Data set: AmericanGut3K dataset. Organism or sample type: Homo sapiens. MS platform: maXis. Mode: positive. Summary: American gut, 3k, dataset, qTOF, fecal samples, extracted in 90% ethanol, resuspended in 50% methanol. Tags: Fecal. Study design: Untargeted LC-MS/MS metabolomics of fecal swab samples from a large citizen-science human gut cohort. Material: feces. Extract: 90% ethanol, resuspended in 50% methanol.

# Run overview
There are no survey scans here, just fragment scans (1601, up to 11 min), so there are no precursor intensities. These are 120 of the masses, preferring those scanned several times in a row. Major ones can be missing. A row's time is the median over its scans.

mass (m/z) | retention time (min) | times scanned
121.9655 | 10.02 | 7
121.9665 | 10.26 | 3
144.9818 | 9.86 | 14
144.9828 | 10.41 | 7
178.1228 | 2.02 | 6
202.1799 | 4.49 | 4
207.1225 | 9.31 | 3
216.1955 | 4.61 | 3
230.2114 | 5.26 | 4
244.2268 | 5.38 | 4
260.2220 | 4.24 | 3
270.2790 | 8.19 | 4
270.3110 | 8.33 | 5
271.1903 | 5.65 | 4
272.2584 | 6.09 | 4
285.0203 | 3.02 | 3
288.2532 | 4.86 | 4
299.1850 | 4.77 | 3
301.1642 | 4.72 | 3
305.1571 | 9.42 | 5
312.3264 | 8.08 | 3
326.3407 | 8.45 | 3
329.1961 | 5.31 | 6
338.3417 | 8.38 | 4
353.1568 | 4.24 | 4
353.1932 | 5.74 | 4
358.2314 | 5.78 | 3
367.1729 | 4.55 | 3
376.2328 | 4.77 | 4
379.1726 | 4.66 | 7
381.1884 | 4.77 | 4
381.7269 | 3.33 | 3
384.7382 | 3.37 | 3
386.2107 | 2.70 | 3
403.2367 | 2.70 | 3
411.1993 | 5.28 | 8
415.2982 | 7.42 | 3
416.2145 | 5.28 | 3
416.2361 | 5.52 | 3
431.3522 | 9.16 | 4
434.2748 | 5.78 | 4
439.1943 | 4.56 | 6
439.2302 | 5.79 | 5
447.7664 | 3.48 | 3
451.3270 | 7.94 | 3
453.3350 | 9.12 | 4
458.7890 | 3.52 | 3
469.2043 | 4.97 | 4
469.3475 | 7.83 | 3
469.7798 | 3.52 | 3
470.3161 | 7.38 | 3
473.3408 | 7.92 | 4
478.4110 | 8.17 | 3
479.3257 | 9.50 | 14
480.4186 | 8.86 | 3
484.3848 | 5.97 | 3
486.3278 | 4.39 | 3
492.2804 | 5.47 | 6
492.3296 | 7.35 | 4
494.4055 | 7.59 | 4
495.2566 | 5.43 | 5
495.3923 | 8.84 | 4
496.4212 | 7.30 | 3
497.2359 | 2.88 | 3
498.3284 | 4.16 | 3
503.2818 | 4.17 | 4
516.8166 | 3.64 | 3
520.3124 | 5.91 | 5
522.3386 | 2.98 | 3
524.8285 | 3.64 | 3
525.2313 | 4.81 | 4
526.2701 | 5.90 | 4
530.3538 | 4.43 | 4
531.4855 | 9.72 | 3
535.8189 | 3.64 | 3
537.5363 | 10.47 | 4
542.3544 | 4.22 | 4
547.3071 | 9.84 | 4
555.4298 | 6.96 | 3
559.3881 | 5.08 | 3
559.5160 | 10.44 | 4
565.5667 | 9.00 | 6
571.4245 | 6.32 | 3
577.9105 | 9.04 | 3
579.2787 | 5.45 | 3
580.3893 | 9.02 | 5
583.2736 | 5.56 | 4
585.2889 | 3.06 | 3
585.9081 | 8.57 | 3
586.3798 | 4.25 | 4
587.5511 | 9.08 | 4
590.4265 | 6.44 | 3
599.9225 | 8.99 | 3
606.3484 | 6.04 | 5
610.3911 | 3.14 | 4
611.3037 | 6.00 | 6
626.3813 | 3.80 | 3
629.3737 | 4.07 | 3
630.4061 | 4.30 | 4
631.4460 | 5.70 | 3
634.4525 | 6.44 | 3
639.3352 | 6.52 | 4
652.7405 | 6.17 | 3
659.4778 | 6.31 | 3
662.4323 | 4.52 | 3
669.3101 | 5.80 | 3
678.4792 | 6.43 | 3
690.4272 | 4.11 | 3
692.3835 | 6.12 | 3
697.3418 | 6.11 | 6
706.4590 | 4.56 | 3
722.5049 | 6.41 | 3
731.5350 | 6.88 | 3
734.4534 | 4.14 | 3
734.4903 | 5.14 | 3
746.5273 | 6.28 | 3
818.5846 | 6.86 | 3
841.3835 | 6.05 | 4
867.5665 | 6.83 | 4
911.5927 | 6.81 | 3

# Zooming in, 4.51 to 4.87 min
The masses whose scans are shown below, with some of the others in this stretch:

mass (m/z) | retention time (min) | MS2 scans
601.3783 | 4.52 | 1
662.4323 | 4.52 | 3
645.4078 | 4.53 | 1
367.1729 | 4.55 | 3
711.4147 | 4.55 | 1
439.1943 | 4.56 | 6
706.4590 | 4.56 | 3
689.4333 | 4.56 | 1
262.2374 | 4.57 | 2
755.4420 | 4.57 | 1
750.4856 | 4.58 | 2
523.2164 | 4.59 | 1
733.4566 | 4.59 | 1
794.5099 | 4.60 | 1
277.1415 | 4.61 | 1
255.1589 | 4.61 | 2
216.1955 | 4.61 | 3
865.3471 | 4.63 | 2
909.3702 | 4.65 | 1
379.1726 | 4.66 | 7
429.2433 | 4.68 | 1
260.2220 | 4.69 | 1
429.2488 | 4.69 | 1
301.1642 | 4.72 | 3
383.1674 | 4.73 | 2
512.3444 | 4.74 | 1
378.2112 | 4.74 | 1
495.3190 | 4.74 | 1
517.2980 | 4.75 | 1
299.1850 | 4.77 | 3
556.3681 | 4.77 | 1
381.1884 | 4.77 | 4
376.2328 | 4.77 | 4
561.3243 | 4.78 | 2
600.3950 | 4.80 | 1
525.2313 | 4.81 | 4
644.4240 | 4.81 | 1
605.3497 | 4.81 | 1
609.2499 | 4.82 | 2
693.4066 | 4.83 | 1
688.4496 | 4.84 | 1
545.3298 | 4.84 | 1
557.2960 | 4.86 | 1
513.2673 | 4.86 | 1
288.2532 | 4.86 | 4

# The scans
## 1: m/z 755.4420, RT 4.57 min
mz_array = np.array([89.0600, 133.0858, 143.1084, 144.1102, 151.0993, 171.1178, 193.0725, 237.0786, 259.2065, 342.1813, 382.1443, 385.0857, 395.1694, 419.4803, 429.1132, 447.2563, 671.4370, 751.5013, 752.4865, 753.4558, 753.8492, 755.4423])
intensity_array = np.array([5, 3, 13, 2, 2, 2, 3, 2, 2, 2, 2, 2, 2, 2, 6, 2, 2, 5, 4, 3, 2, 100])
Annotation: Small ions: 89.0600 C4H9O2+. Commonly read as 89.0600 (polyethylene glycol unit), though other structures fit.

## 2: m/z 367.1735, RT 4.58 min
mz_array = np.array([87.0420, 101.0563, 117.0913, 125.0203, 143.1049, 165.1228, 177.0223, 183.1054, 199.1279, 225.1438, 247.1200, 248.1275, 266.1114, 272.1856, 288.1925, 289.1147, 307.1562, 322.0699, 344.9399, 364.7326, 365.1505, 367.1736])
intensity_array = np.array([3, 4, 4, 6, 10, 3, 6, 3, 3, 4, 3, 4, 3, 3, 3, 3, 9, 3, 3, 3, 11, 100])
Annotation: Ion formula probably C17H28NaO7+. This scan alone may not settle the call.

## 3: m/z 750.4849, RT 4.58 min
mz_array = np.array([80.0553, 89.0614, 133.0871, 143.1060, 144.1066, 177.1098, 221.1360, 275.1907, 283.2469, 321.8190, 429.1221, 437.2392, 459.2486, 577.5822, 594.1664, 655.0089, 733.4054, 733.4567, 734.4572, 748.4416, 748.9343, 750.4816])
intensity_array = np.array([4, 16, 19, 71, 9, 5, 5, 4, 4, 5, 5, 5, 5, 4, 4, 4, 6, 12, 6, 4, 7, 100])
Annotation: C34H72NO16+; most likely C34H68O16 as [M+NH4]+. No structure assigned. This scan alone may not settle the call.
Fragment ions:
m/z 143.1060 C8H15O2+
m/z 733.4567 C34H69O16+ loss of NH3
m/z 750.4816 C34H72NO16+ (precursor)
Structure candidates for C34H68O16 [M+NH4]+, most likely first:
0.13 CCCCCC(=O)OCCOCCOCCOCCOCCOCCOCCOCCOCCOCCOCCOCCOCCOCCO (in silico)
0.87 something else

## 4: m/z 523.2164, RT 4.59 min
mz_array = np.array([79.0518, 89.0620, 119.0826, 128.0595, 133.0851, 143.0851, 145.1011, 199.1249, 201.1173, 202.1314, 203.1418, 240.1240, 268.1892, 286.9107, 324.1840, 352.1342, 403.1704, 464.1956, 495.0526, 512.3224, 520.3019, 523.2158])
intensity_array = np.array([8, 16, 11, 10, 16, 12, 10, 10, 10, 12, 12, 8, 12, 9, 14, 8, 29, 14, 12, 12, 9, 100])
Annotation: Ion formula probably C24H36NaO11+. This scan alone may not settle the call.

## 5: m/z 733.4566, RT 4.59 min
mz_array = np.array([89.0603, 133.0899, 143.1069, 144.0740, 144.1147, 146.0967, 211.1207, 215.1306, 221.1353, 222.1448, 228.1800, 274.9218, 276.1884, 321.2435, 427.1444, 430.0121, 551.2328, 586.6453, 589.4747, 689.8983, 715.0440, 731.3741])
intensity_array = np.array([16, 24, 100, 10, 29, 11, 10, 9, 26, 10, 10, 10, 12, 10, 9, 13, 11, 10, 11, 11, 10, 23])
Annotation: Comes out with scan 3, and the two masses fit one molecule, C34H68O16, as [M+NH4]+ there and [M+H]+ here. From this scan alone: Small ions: 146.0967 C10H12N+, 143.1069 C8H15O2+, 89.0603 C4H9O2+. Commonly read as 89.0603 (polyethylene glycol unit), though other structures fit.

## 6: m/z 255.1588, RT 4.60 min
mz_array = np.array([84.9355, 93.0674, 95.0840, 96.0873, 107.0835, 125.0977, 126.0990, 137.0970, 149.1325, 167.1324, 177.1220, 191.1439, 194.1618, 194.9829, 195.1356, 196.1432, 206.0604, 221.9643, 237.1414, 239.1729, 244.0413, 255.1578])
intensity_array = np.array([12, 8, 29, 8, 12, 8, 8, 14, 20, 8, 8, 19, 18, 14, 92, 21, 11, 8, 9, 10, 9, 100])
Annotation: Ion formula probably C14H23O4+. This scan alone may not settle the call. Some main peaks are unassigned, so the spectrum may be mixed.

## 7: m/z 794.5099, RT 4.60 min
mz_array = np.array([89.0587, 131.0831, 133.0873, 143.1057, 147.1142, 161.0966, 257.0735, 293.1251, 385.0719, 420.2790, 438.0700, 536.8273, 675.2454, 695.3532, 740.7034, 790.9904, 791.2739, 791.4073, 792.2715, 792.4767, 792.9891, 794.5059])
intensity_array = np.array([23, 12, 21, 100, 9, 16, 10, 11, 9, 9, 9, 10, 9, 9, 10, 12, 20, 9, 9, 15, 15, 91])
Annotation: Small ions: 89.0587 C4H9O2+. Commonly read as 89.0587 (polyethylene glycol unit), though other structures fit.

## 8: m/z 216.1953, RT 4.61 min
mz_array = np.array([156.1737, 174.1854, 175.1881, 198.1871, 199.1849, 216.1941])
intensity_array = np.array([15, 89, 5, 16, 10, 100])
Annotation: C12H26NO2+; most likely C12H25NO2 as [M+H]+. No structure assigned. This scan alone may not settle the call.
Fragment ions:
m/z 156.1737 C10H22N+ loss of C2H4O2
m/z 174.1854 C10H24NO+ loss of C2H2O
m/z 216.1941 C12H26NO2+ (precursor)
Structure candidates for C12H25NO2 [M+H]+, most likely first:
0.13 CC(=O)NCCCCCCCCCCO (in silico)
0.04 CCCCCCCCN(CCO)C(C)=O (in silico)
0.83 something else

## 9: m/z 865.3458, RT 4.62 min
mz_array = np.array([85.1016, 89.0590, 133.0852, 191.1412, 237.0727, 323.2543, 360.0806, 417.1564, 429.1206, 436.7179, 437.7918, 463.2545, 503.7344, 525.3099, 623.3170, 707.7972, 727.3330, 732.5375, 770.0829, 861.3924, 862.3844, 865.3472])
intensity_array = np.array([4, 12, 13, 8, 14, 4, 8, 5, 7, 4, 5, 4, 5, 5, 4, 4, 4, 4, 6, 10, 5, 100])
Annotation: Small ions: 89.0590 C4H9O2+, 85.1016 C6H13+. Commonly read as 89.0590 (polyethylene glycol unit), though other structures fit.

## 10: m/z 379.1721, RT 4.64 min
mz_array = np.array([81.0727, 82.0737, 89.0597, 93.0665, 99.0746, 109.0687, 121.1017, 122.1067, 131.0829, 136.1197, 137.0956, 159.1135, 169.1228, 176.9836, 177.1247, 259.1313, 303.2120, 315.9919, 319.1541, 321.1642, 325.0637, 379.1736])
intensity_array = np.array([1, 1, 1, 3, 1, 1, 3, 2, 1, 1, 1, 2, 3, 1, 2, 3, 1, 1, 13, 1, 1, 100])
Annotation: Ion formula probably C18H28NaO7+.
Fragment ions:
m/z 89.0597 C4H9O2+
m/z 121.1017 C9H13+
m/z 137.0956 C9H13O+
m/z 169.1228 C10H17O2+
m/z 319.1541 C18H23O5+
m/z 379.1736 C18H28NaO7+ (precursor)

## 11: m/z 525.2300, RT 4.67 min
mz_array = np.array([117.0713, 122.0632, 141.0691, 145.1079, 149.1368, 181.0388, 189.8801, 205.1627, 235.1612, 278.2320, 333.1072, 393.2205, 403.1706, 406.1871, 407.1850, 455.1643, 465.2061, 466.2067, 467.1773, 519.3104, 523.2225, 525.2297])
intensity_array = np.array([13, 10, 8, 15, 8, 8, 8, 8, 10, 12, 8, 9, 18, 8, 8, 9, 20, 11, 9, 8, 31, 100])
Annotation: Ion formula probably C24H38NaO11+. This scan alone may not settle the call.

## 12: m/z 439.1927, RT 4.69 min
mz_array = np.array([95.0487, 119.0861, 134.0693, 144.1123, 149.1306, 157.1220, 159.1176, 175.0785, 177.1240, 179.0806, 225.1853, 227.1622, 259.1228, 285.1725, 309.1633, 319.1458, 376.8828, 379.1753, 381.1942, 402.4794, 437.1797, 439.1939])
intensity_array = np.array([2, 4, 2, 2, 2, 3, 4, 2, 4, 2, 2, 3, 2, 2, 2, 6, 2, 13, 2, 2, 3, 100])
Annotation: Ion formula probably C20H32NaO9+. This scan alone may not settle the call.
Fragment ions:
m/z 95.0487 C6H7O+
m/z 119.0861 C9H11+
m/z 157.1220 C9H17O2+
m/z 225.1853 C14H25O2+
m/z 227.1622 C11H24NaO3+
m/z 379.1753 C20H27O7+
m/z 439.1939 C20H32NaO9+ (precursor)

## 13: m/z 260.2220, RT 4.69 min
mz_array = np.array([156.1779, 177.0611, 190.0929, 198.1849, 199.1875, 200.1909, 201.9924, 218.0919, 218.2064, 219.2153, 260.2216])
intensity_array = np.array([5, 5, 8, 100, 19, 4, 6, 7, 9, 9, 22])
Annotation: C14H30NO3+; most likely C14H29NO3 as [M+H]+. No structure assigned. This scan alone may not settle the call.
Fragment ions:
m/z 198.1849 C12H24NO+ loss of C2H6O2
m/z 260.2216 C14H30NO3+ (precursor)

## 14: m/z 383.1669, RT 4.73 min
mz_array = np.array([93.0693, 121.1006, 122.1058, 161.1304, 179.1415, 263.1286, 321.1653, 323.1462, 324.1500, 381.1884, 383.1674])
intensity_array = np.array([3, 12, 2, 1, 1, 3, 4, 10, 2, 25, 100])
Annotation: C17H28NaO8+; most likely C17H28O8 as [M+Na]+. No structure assigned. Likely class: Carboxylic acids and derivatives.
Fragment ions:
m/z 93.0693 C7H9+
m/z 121.1006 C9H13+
m/z 179.1415 C12H19O+
m/z 263.1286 C15H19O4+
m/z 321.1653 C16H26NaO5+ loss of CH2O3
m/z 323.1462 C15H24NaO6+ loss of C2H4O2
m/z 383.1674 C17H28NaO8+ (precursor)
Structure candidates for C17H28O8 [M+Na]+, most likely first:
0.25 4,6,8-triacetyloxynonan-2-yl acetate, CC(=O)OC(C)CC(CC(CC(C)OC(C)=O)OC(C)=O)OC(C)=O
0.23 [5-acetyloxy-3,3-bis(2-acetyloxyethyl)pentyl] acetate, CC(=O)OCCC(CCOC(C)=O)(CCOC(C)=O)CCOC(C)=O
0.08 [(2R,3R,4R,5S)-3,4,5-triacetyloxynonan-2-yl] acetate, CCCCC(OC(C)=O)C(OC(C)=O)C(OC(C)=O)C(C)OC(C)=O
0.44 something else

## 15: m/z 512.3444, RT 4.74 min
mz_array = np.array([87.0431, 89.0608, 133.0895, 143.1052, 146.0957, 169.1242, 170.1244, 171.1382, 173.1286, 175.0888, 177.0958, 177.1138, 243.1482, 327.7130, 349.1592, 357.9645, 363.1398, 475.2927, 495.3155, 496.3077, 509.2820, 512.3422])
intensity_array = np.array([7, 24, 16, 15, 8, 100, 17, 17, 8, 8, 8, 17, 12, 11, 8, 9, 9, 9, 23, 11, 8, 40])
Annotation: Neutral losses: NH3 to 495.3155. Small ions: 171.1382 C10H19O2+, 146.0957 C10H12N+, 87.0431 C4H7O2+.

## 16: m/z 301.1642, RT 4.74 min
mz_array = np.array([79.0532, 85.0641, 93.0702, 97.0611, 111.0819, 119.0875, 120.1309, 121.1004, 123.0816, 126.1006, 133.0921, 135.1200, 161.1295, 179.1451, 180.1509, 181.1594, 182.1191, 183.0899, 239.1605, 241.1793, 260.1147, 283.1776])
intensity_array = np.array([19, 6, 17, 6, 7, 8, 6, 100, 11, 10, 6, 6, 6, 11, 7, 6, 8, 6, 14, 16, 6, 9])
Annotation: Ion formula probably C15H25O6+.
Fragment ions:
m/z 79.0532 C6H7+
m/z 85.0641 C5H9O+
m/z 93.0702 C7H9+
m/z 121.1004 C9H13+
m/z 181.1594 C12H21O+

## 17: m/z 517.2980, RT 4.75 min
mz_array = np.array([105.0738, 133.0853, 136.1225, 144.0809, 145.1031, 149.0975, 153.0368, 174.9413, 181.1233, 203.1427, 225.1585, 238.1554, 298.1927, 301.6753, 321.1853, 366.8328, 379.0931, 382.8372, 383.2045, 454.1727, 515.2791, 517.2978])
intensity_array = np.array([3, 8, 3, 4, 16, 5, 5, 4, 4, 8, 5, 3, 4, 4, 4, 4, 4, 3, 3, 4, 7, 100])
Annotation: Small ions: 144.0809 C10H10N+.

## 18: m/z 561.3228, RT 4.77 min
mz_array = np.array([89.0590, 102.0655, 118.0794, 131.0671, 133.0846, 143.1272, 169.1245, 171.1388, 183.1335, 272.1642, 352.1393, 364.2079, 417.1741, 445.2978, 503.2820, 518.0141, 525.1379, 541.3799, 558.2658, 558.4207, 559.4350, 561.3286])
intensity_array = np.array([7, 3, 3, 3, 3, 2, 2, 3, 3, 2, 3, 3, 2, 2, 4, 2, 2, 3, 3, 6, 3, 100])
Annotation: Small ions: 102.0655 C3H8N3O+, 89.0590 C4H9O2+. Commonly read as 89.0590 (polyethylene glycol unit), though other structures fit.

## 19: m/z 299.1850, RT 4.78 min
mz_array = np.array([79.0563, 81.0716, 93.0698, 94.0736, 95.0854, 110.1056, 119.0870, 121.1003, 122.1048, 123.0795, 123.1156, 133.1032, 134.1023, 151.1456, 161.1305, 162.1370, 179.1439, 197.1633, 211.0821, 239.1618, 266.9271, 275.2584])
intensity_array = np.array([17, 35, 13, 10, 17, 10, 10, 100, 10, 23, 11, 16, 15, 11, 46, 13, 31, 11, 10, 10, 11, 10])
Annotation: Ion formula probably C16H27O5+.

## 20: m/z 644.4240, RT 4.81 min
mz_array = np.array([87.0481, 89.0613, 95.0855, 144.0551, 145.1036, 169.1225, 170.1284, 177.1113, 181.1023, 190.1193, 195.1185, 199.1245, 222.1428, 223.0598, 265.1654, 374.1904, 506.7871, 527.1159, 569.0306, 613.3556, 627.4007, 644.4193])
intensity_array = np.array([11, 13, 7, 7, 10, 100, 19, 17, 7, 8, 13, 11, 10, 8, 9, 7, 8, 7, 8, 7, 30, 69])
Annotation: Small ions: 169.1225 C10H17O2+, 95.0855 C7H11+.

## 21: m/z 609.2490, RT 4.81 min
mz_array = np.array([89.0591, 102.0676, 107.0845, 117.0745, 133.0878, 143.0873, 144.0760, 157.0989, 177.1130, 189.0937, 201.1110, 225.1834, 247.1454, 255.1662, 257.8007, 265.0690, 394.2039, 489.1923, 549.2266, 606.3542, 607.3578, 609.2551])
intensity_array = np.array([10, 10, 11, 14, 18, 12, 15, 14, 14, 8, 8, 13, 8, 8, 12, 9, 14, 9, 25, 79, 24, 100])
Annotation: Ion formula probably C28H42NaO13+. This scan alone may not settle the call.

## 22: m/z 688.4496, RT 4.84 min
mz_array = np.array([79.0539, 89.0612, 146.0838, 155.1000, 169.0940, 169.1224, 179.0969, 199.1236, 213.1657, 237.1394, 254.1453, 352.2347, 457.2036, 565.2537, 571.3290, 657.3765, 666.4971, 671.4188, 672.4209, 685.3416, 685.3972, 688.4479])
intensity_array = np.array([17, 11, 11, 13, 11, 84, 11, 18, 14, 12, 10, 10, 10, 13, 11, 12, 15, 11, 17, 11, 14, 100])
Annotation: Neutral losses: NH3 to 671.4188. Small ions: 169.1224 C10H17O2+, 79.0539 C6H7+.

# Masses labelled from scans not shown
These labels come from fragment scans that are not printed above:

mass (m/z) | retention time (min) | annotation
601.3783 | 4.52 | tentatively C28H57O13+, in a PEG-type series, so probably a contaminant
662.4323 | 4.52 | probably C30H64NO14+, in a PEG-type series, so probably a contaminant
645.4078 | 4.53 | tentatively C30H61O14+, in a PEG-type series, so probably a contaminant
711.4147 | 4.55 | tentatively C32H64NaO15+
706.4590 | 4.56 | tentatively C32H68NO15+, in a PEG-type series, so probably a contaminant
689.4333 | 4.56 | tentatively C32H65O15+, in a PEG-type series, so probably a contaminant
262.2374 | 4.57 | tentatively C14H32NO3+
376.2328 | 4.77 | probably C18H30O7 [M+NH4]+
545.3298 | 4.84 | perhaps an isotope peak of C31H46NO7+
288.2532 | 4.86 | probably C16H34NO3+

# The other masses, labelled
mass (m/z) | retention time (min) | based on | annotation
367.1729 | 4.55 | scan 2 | tentatively C17H28NaO7+
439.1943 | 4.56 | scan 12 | tentatively C20H32NaO9+
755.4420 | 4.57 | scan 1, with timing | probably [M+Na]+ of the molecule that gives 750.4856 (C34H68O16), in a PEG-type series, so probably a contaminant
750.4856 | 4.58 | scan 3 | probably C34H68O16 [M+NH4]+, in a PEG-type series, so probably a contaminant
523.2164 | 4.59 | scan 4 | tentatively C24H36NaO11+
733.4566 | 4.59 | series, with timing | probably [M+H]+ of the molecule that gives 750.4856 (C34H68O16), in a PEG-type series, so probably a contaminant
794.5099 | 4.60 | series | probably an ethoxylated polymer, one of a series 44.026 Da apart in neutral mass
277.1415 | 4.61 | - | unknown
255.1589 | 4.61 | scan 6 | tentatively C14H23O4+ (the spectrum may be mixed)
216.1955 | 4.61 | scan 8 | probably C12H25NO2 [M+H]+
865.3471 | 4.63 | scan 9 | unknown
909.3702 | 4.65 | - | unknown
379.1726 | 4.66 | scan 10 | tentatively C18H28NaO7+
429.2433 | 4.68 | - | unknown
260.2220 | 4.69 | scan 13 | probably C14H29NO3 [M+H]+
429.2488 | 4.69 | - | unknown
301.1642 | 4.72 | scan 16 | tentatively C15H25O6+
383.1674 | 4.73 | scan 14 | probably C17H28O8 [M+Na]+
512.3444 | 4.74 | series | probably an ethoxylated polymer, one of a series 44.026 Da apart in neutral mass
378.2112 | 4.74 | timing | probably [M+NH4]+ of the molecule that gives 383.1674 (C17H28O8)
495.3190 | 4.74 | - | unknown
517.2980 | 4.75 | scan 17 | unknown
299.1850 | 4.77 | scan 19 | tentatively C16H27O5+
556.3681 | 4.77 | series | probably an ethoxylated polymer, one of a series 44.026 Da apart in neutral mass
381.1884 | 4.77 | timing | probably [M+Na]+ of the molecule that gives 376.2328 (C18H30O7)
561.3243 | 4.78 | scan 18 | unknown
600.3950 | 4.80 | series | probably an ethoxylated polymer, one of a series 44.026 Da apart in neutral mass
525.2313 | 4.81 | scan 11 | tentatively C24H38NaO11+
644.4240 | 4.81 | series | probably an ethoxylated polymer, one of a series 44.026 Da apart in neutral mass
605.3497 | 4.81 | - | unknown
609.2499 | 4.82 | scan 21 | tentatively C28H42NaO13+
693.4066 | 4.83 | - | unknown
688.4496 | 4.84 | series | probably an ethoxylated polymer, one of a series 44.026 Da apart in neutral mass
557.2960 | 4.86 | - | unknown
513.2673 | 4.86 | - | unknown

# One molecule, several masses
- At 4.58 min, 3 masses probably come from one molecule, C34H68O16, in a PEG-type series, so probably a contaminant: 750.4856 [M+NH4]+, 733.4566 [M+H]+ and 755.4420 [M+Na]+.
- At 4.73 min, 2 masses probably come from one molecule, C17H28O8: 383.1674 [M+Na]+ and 378.2112 [M+NH4]+.
- At 4.77 min, 2 masses probably come from one molecule, C18H30O7: 376.2328 [M+NH4]+ and 381.1884 [M+Na]+.